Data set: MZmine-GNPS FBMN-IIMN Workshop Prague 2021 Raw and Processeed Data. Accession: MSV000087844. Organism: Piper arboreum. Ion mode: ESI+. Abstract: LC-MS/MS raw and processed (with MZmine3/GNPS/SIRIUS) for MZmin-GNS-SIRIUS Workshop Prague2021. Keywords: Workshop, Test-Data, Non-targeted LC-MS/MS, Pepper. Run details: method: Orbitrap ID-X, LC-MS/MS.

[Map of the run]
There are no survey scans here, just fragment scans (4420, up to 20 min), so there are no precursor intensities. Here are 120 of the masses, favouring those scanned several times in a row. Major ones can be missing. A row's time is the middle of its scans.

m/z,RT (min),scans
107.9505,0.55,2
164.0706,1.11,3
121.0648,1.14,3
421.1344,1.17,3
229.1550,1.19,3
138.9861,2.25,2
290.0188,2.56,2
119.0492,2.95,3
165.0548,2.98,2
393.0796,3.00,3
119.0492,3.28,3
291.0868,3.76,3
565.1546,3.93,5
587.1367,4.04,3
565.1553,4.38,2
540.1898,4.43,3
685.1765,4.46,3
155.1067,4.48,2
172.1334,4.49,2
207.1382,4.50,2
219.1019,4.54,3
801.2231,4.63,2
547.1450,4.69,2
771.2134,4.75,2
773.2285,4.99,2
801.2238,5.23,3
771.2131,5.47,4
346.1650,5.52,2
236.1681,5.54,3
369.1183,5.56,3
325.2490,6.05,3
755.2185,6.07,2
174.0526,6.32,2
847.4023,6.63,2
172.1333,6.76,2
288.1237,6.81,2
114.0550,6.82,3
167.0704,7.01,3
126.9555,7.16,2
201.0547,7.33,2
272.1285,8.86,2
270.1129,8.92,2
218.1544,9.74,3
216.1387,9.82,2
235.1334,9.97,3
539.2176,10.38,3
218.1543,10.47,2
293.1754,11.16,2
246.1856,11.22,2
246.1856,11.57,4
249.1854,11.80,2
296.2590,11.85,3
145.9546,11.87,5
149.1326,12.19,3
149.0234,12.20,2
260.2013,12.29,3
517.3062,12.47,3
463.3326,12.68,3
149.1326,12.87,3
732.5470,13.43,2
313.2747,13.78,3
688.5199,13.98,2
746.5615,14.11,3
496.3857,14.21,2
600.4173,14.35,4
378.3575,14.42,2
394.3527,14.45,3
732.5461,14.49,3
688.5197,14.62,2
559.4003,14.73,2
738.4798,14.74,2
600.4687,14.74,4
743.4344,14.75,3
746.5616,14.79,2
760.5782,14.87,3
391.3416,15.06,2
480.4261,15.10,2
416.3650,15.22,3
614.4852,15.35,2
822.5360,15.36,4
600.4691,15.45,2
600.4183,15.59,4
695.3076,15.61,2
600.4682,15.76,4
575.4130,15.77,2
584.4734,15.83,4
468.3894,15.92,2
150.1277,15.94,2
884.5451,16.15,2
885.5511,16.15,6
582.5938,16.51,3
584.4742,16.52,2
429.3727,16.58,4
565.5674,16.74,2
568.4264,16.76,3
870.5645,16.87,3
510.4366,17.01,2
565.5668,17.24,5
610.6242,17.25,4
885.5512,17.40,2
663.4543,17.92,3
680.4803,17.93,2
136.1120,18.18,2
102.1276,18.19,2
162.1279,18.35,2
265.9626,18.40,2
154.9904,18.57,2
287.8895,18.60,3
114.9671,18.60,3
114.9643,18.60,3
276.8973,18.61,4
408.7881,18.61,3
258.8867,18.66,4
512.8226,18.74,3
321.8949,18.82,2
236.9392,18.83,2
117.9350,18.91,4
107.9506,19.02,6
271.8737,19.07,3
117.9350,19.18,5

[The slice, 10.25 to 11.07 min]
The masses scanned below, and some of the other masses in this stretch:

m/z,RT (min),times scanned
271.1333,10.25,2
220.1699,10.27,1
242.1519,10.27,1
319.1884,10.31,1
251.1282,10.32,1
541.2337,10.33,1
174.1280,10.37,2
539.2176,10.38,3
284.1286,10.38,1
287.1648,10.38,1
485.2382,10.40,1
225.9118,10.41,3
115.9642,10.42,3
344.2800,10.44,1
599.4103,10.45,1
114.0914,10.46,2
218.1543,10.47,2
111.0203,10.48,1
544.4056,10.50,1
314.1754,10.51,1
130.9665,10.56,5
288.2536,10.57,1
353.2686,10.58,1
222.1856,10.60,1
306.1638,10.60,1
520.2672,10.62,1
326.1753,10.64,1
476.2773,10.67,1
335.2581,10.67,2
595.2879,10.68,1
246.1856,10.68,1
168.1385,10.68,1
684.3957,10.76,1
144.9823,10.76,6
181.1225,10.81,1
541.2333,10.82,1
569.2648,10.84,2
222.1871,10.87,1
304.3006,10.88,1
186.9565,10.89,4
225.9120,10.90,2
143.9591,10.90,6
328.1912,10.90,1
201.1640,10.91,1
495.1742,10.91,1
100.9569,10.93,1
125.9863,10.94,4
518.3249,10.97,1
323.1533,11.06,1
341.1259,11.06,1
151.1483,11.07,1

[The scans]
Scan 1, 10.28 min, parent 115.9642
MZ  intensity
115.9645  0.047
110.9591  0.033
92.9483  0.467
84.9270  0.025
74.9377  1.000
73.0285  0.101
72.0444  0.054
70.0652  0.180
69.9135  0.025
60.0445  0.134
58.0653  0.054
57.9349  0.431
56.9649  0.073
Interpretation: Reads as nickel adduct ion (NiC2H4NO+).

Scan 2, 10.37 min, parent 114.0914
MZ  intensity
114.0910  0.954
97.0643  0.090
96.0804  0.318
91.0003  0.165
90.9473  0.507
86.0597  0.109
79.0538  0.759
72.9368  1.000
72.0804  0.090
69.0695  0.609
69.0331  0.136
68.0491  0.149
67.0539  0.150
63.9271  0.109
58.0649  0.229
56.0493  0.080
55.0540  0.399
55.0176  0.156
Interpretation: Likely formula C6H11NO ([M+H]+, ion C6H12NO+).
Possible structures (probability):
- Caprolactam, OC1=NCCCCC1 as [M+H]+ 12%
- Aminocaproic acid, NCCCCCC(=O)O as [M+H-H2O]+ 4%
- Leucine, CC(C)CC(N)C(=O)O as [M+H-H2O]+ 4%
- 3-iminohexan-2-one, CCCC(=N)C(C)=O as [M+H]+ 3%
- not listed 77%
Peak assignments:
- 55.0176 = C3H3O+ (C3H9N lost)
- 55.0540 = C4H7+ (C2H5NO lost)
- 56.0493 = C3H6N+ (C3H6O lost)
- 58.0649 = C3H8N+ (C3H4O lost)
- 67.0539 = C5H7+ (CH5NO lost)
- 68.0491 = C4H6N+ (C2H6O lost)
- 69.0331 = C4H5O+ (C2H7N lost)
- 69.0695 = C5H9+ (CH3NO lost)
- 72.0804 = C4H10N+ (C2H2O lost)
- 79.0538 = C6H7+ (H2O + NH3 lost)
- 86.0597 = C4H8NO+ (C2H4 lost)
- 96.0804 = C6H10N+ (H2O lost)
- 97.0643 = C6H9O+ (NH3 lost)
- 114.0910 = C6H12NO+ precursor

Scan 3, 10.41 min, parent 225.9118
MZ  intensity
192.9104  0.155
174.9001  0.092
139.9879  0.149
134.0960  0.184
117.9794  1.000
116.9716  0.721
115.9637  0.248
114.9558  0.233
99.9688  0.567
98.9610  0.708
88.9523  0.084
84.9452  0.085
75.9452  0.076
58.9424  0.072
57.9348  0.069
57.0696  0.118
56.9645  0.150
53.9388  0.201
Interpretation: Reads as inorganic or metal-containing ion.

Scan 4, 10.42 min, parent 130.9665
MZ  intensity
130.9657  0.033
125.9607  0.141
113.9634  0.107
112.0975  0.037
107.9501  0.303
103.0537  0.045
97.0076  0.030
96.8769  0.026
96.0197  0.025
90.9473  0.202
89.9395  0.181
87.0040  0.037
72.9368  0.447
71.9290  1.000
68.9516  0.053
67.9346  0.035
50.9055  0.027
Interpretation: Reads as inorganic or metal-containing ion.

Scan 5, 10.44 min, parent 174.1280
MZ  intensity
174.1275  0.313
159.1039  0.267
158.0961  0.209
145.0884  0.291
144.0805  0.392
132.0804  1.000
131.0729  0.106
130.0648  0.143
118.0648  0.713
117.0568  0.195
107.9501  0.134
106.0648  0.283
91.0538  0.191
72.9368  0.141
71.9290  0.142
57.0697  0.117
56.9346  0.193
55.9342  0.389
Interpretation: Likely formula C12H15N ([M+H]+, ion C12H16N+).
Possible structures for C12H15N [M+H]+ (probability):
- 2,2,4-Trimethyl-1,2-dihydroquinoline, CC1=CC(C)(C)Nc2ccccc21 46%
- 2,2,3-trimethyl-1H-quinoline, CC1=Cc2ccccc2NC1(C)C 6%
- not listed 48%
Peak assignments:
- 57.0697 = C4H9+ (C8H7N lost)
- 91.0538 = C7H7+ (C5H9N lost)
- 106.0648 = C7H8N+ (C5H8 lost)
- 117.0568 = C8H7N+•
- 118.0648 = C8H8N+ (C4H8 lost)
- 130.0648 = C9H8N+ (C3H8 lost)
- 131.0729 = C9H9N+•
- 132.0804 = C9H10N+ (C3H6 lost)
- 144.0805 = C10H10N+ (C2H6 lost)
- 145.0884 = C10H11N+•
- 158.0961 = C11H12N+ (CH4 lost)
- 159.1039 = C11H13N+•
- 174.1275 = C12H16N+ precursor

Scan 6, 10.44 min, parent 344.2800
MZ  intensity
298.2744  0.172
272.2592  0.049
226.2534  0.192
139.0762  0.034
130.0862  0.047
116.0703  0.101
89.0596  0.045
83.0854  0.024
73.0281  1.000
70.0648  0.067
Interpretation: Tentative composition C19H38NO4+.
Peak assignments:
- 70.0648 = C4H8N+
- 73.0281 = C3H5O2+
- 116.0703 = C5H10NO2+
- 130.0862 = C6H12NO2+
- 298.2744 = C18H36NO2+ (CH2O2 lost)

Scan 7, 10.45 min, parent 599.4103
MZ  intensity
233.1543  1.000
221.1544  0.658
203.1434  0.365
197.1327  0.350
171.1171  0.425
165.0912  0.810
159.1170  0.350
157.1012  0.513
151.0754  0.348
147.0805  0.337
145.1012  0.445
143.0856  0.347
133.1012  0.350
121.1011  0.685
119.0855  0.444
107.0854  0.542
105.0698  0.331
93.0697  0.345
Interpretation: The ion is C40H55O4+. Class: Prenol lipids.
Peak assignments:
- 93.0697 = C7H9+
- 105.0698 = C8H9+
- 107.0854 = C8H11+
- 119.0855 = C9H11+
- 121.1011 = C9H13+
- 133.1012 = C10H13+
- 143.0856 = C11H11+
- 145.1012 = C11H13+
- 147.0805 = C10H11O+
- 151.0754 = C9H11O2+
- 157.1012 = C12H13+
- 159.1170 = C12H15+
- 165.0912 = C10H13O2+
- 171.1171 = C13H15+
- 197.1327 = C15H17+
- 203.1434 = C14H19O+

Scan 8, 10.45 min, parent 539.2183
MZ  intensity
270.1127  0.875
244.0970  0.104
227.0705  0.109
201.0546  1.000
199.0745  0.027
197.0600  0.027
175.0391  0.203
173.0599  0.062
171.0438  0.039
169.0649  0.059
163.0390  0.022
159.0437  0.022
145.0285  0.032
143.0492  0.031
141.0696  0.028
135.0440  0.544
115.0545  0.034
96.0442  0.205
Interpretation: Tentative composition C32H31N2O6+.
Peak assignments:
- 96.0442 = C5H6NO+
- 135.0440 = C8H7O2+
- 169.0649 = C12H9O+
- 173.0599 = C11H9O2+
- 175.0391 = C10H7O3+
- 201.0546 = C12H9O3+
- 227.0705 = C14H11O3+
- 244.0970 = C14H14NO3+
- 270.1127 = C16H16NO3+

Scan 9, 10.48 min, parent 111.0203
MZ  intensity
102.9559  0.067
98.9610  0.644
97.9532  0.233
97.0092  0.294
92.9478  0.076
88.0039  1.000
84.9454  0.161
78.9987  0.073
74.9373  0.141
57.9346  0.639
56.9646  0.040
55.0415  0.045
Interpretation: Reads as inorganic or metal-containing ion.

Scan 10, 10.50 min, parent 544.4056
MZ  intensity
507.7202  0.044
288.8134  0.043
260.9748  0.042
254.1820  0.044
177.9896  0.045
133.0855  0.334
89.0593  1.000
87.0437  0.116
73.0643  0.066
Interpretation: Tentatively CCCCCCCCOCCOCCOCCOCCOCCOCCOCCOCCOCCO (C26H54O10, [M+NH4]+). Class: Organooxygen compounds.
Possible structures for C26H54O10 [M+NH4]+ (probability):
- CCCCCCCCOCCOCCOCCOCCOCCOCCOCCOCCOCCO 63%
- CCCCC(CC)COCCOCCOCCOCCOCCOCCOCCOCCOCCO 4%
- not listed 33%
Peak assignments:
- 73.0643 = C4H9O+
- 87.0437 = C4H7O2+
- 89.0593 = C4H9O2+
- 133.0855 = C6H13O3+

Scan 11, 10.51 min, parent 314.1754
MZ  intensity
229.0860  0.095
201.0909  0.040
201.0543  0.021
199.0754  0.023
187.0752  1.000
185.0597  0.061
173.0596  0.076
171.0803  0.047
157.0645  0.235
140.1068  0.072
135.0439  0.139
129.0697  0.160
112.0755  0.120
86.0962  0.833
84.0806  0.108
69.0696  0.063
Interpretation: The ion is C19H24NO3+.
Peak assignments:
- 69.0696 = C5H9+
- 84.0806 = C5H10N+
- 86.0962 = C5H12N+
- 112.0755 = C6H10NO+
- 129.0697 = C10H9+ (C9H15NO3 lost)
- 135.0439 = C8H7O2+ (C11H17NO lost)
- 140.1068 = C8H14NO+ (C11H10O2 lost)
- 157.0645 = C11H9O+ (C8H15NO2 lost)
- 171.0803 = C12H11O+ (C7H13NO2 lost)
- 173.0596 = C11H9O2+ (C8H15NO lost)
- 185.0597 = C12H9O2+ (C7H15NO lost)
- 187.0752 = C12H11O2+ (C7H13NO lost)
- 201.0909 = C13H13O2+ (C6H11NO lost)
- 229.0860 = C14H13O3+ (C5H11N lost)

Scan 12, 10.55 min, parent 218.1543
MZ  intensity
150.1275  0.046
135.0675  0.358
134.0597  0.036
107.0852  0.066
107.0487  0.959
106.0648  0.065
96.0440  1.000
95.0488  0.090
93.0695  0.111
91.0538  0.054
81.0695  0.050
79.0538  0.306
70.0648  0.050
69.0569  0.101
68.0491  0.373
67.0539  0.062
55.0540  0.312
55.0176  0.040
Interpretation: Likely formula C14H19NO ([M+H]+, ion C14H20NO+).
Possible structures for C14H19NO [M+H]+ (probability):
- CCCC=CC=CC=CC(=O)N1C=CCC1 (in silico) 12%
- 7-pent-1-en-2-yl-1,6,9,9a-tetrahydroquinolizin-4-one, C=C(CCC)C1=CCC2CC=CC(=O)N2C1 5%
- not listed 83%
Peak assignments:
- 55.0176 = C3H3O+ (C11H17N lost)
- 55.0540 = C4H7+ (C10H13NO lost)
- 67.0539 = C5H7+ (C9H13NO lost)
- 68.0491 = C4H6N+ (C10H14O lost)
- 70.0648 = C4H8N+ (C10H12O lost)
- 79.0538 = C6H7+ (C8H13NO lost)
- 81.0695 = C6H9+ (C8H11NO lost)
- 91.0538 = C7H7+ (C7H13NO lost)
- 93.0695 = C7H9+ (C7H11NO lost)
- 95.0488 = C6H7O+ (C8H13N lost)
- 96.0440 = C5H6NO+ (C9H14 lost)
- 106.0648 = C7H8N+ (C7H12O lost)
- 107.0487 = C7H7O+ (C7H13N lost)
- 107.0852 = C8H11+ (C6H9NO lost)
- 135.0675 = C8H9NO+•
- 150.1275 = C10H16N+ (C4H4O lost)

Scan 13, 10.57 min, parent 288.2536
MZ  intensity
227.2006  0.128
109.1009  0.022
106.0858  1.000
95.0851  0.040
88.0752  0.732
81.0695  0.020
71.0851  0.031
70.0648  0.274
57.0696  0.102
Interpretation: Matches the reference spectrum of Lauryl diethanolamide. Formula C16H33NO3, ion [M+H]+, structure CCCCCCCCCCCC(=O)N(CCO)CCO. Chain isomers are possible.
Peak assignments:
- 57.0696 = C4H9+
- 70.0648 = C4H8N+
- 71.0851 = C5H11+
- 81.0695 = C6H9+
- 88.0752 = C4H10NO+
- 95.0851 = C7H11+
- 106.0858 = C4H12NO2+ (C12H22O lost)
- 109.1009 = C8H13+
- 227.2006 = C14H27O2+ (C2H7NO lost)

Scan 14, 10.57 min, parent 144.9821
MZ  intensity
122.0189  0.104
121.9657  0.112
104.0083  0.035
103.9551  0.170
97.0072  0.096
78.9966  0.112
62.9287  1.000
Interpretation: Reads as inorganic or metal-containing ion.

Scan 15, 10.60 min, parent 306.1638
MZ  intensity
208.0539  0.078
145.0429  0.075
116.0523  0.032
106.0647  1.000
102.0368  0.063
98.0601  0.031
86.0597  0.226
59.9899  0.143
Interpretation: buprofezin, CC(C)N1C(=O)N(c2ccccc2)CSC1=NC(C)(C)C; C16H23N3OS, [M+H]+. No standard was run. Class: Azolidines.
Possible structures for C16H23N3OS [M+H]+ (probability):
- buprofezin, CC(C)N1C(=O)N(c2ccccc2)CSC1=NC(C)(C)C 97%
- not listed 3%
Peak assignments:
- 59.9899 = CH2NS+
- 86.0597 = C4H8NO+
- 102.0368 = C4H8NS+
- 106.0647 = C7H8N+
- 145.0429 = C5H9N2OS+ (C11H15N lost)
- 208.0539 = C9H10N3OS+ (C7H14 lost)

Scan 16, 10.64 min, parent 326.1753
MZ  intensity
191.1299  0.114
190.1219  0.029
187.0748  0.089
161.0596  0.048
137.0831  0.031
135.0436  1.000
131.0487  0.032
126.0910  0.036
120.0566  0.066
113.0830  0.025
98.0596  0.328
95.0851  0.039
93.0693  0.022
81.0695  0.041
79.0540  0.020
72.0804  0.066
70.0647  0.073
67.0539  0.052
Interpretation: The ion is C20H24NO3+. Class: Benzodioxoles.
Peak assignments:
- 67.0539 = C5H7+
- 70.0647 = C4H8N+
- 72.0804 = C4H10N+
- 81.0695 = C6H9+
- 98.0596 = C5H8NO+
- 135.0436 = C8H7O2+ (C12H17NO lost)
- 161.0596 = C10H9O2+ (C10H15NO lost)
- 187.0748 = C12H11O2+ (C8H13NO lost)
- 191.1299 = C12H17NO+•

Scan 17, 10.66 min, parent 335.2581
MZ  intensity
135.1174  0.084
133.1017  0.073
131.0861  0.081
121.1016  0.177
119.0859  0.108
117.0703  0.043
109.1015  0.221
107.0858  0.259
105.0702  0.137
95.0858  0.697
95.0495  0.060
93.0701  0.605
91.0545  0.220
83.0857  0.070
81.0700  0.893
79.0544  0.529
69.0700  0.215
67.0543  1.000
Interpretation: Tentatively the lipid MG 18:3 (C21H36O4, [M+H-H2O]+).
Peak assignments:
- 67.0543 = C5H7+
- 69.0700 = C5H9+
- 79.0544 = C6H7+
- 81.0700 = C6H9+
- 83.0857 = C6H11+
- 91.0545 = C7H7+
- 93.0701 = C7H9+
- 95.0495 = C6H7O+
- 95.0858 = C7H11+
- 105.0702 = C8H9+
- 107.0858 = C8H11+
- 109.1015 = C8H13+
- 117.0703 = C9H9+
- 119.0859 = C9H11+
- 121.1016 = C9H13+
- 131.0861 = C10H11+
- 133.1017 = C10H13+
- 135.1174 = C10H15+

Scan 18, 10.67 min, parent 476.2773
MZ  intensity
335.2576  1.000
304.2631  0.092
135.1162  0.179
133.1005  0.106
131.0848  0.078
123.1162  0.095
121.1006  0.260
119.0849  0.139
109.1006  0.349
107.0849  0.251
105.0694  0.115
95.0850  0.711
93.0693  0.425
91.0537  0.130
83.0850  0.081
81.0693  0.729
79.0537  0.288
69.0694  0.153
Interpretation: Level 3: LPE 18:3 | C23H42NO7P | [M+H]+.
Peak assignments:
- 69.0694 = C5H9+
- 79.0537 = C6H7+
- 81.0693 = C6H9+
- 83.0850 = C6H11+
- 91.0537 = C7H7+
- 93.0693 = C7H9+
- 95.0850 = C7H11+
- 105.0694 = C8H9+
- 107.0849 = C8H11+
- 109.1006 = C8H13+
- 119.0849 = C9H11+
- 121.1006 = C9H13+
- 123.1162 = C9H15+
- 131.0848 = C10H11+
- 133.1005 = C10H13+
- 135.1162 = C10H15+
- 304.2631 = C20H34NO+ (C3H9O6P lost)
- 335.2576 = C21H35O3+ (C2H8NO4P lost)

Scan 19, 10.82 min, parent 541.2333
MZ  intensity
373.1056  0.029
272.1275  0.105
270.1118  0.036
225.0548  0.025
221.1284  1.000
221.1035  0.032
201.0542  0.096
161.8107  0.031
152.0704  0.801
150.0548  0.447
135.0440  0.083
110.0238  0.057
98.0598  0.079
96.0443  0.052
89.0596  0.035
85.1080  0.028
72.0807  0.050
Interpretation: Small ions: 152.0704 C8H10NO2+, 110.0238 C5H4NO2+, 98.0598 C5H8NO+, 96.0443 C5H6NO+. Formula candidates: C32H33N2O6+ 0.18. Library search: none.

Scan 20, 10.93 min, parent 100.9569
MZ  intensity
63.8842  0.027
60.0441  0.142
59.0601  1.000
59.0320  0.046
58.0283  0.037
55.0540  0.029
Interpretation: No formula scored well. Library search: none.

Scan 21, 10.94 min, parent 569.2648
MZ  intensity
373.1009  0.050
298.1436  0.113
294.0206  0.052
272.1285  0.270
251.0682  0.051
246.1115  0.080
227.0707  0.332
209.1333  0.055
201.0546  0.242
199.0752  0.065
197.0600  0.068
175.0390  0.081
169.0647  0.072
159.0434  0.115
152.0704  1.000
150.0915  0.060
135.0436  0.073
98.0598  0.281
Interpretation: Tentative composition C34H37N2O6+. Class: Benzodioxoles. This scan alone may not settle the call.
Peak assignments:
- 98.0598 = C5H8NO+
- 135.0436 = C8H7O2+
- 150.0915 = C9H12NO+
- 152.0704 = C8H10NO2+
- 159.0434 = C10H7O2+
- 169.0647 = C12H9O+
- 175.0390 = C10H7O3+
- 197.0600 = C13H9O2+
- 199.0752 = C13H11O2+
- 201.0546 = C12H9O3+
- 246.1115 = C14H16NO3+
- 272.1285 = C16H18NO3+
- 298.1436 = C18H20NO3+

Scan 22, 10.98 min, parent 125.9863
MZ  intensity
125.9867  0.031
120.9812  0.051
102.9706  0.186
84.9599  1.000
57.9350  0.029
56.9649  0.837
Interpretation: Reads as calcium adduct ion (CaC3H4NO2+).

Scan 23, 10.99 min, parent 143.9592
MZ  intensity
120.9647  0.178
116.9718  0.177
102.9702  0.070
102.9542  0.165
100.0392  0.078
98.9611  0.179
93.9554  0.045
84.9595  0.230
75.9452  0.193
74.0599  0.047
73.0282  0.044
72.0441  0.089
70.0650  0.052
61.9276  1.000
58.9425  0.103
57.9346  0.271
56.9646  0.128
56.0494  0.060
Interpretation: Reads as inorganic or metal-containing ion.

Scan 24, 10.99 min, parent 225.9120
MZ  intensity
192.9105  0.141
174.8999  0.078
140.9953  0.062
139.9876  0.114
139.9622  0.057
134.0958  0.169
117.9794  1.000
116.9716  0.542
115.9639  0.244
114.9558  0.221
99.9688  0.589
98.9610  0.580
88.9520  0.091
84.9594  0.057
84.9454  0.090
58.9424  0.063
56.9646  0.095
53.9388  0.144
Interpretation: Reads as inorganic or metal-containing ion.

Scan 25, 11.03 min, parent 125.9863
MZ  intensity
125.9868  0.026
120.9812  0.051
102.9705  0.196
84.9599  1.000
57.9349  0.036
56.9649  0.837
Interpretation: Reads as calcium adduct ion (CaC3H4NO2+).

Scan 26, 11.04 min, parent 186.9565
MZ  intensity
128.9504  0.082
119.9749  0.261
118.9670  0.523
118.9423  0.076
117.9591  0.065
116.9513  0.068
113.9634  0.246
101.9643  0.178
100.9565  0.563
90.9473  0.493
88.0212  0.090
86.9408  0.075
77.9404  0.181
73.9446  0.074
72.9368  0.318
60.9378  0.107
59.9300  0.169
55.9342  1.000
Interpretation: Reads as inorganic or metal-containing ion.

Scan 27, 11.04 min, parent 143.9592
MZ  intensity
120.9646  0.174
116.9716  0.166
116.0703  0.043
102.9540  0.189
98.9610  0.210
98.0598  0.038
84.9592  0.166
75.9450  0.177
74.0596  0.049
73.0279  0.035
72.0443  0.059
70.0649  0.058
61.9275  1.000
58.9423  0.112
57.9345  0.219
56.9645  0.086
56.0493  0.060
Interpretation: Reads as inorganic or metal-containing ion.

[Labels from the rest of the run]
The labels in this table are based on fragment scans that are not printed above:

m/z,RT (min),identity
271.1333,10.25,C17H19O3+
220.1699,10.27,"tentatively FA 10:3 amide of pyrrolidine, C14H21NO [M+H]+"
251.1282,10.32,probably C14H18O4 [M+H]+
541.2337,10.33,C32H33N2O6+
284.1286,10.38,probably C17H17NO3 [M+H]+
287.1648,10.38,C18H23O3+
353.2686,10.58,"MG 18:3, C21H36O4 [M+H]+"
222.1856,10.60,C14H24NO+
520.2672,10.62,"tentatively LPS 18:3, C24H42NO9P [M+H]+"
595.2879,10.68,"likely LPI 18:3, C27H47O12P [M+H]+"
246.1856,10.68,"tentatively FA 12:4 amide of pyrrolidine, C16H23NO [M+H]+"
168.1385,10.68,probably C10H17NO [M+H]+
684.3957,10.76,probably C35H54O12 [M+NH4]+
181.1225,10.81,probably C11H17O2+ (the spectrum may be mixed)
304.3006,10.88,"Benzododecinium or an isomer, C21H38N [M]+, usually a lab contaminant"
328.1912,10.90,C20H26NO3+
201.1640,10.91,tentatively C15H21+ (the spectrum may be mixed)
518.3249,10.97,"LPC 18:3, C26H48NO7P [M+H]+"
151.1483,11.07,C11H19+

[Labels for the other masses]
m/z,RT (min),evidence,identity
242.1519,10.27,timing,probably [M+Na]+ of the molecule that gives 220.1699 (tentatively FA 10:3 amide of pyrrolidine)
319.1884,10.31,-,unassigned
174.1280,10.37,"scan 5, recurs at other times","probably C12H15N [M+H]+ (perhaps background, or a peak's tail)"
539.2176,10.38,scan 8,tentatively C32H31N2O6+
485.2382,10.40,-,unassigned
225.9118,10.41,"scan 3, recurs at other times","probably an inorganic or metal-containing ion (perhaps background, or a peak's tail)"
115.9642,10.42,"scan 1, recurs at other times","probably a nickel adduct ion (perhaps background, or a peak's tail)"
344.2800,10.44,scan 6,tentatively C19H38NO4+
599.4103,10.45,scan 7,C40H55O4+
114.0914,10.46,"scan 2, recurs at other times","probably C6H11NO [M+H]+ (perhaps background, or a peak's tail)"
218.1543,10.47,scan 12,probably C14H19NO [M+H]+
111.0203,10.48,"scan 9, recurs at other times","probably an inorganic or metal-containing ion (perhaps background, or a peak's tail)"
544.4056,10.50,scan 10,"tentatively CCCCCCCCOCCOCCOCCOCCOCCOCCOCCOCCOCCO, C26H54O10 [M+NH4]+, usually a lab contaminant"
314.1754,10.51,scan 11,C19H24NO3+
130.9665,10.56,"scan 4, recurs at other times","probably an inorganic or metal-containing ion (perhaps background, or a peak's tail)"
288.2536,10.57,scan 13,"putatively Lauryl diethanolamide or an isomer, C16H33NO3 [M+H]+, usually a lab contaminant"
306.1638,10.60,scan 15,"buprofezin, C16H23N3OS [M+H]+"
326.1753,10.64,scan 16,C20H24NO3+
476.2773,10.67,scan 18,"LPE 18:3, C23H42NO7P [M+H]+"
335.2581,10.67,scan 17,"tentatively MG 18:3, C21H36O4 [M+H-H2O]+"
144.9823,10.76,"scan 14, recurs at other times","probably an inorganic or metal-containing ion (perhaps background, or a peak's tail)"
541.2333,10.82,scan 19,unassigned
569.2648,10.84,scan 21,tentatively C34H37N2O6+
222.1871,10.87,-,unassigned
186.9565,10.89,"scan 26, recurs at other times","probably an inorganic or metal-containing ion (perhaps background, or a peak's tail)"
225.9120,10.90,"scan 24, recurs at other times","probably an inorganic or metal-containing ion (perhaps background, or a peak's tail)"
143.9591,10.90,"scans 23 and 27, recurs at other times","probably an inorganic or metal-containing ion (perhaps background, or a peak's tail)"
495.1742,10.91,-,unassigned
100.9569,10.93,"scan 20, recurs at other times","unassigned (perhaps background, or a peak's tail)"
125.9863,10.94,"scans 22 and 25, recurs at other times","probably a calcium adduct ion (perhaps background, or a peak's tail)"
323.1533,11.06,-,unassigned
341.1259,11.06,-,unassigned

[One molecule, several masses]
- At 10.27 min, 2 masses probably come from one molecule, tentatively FA 10:3 amide of pyrrolidine (C14H21NO): 220.1699 [M+H]+ and 242.1519 [M+Na]+.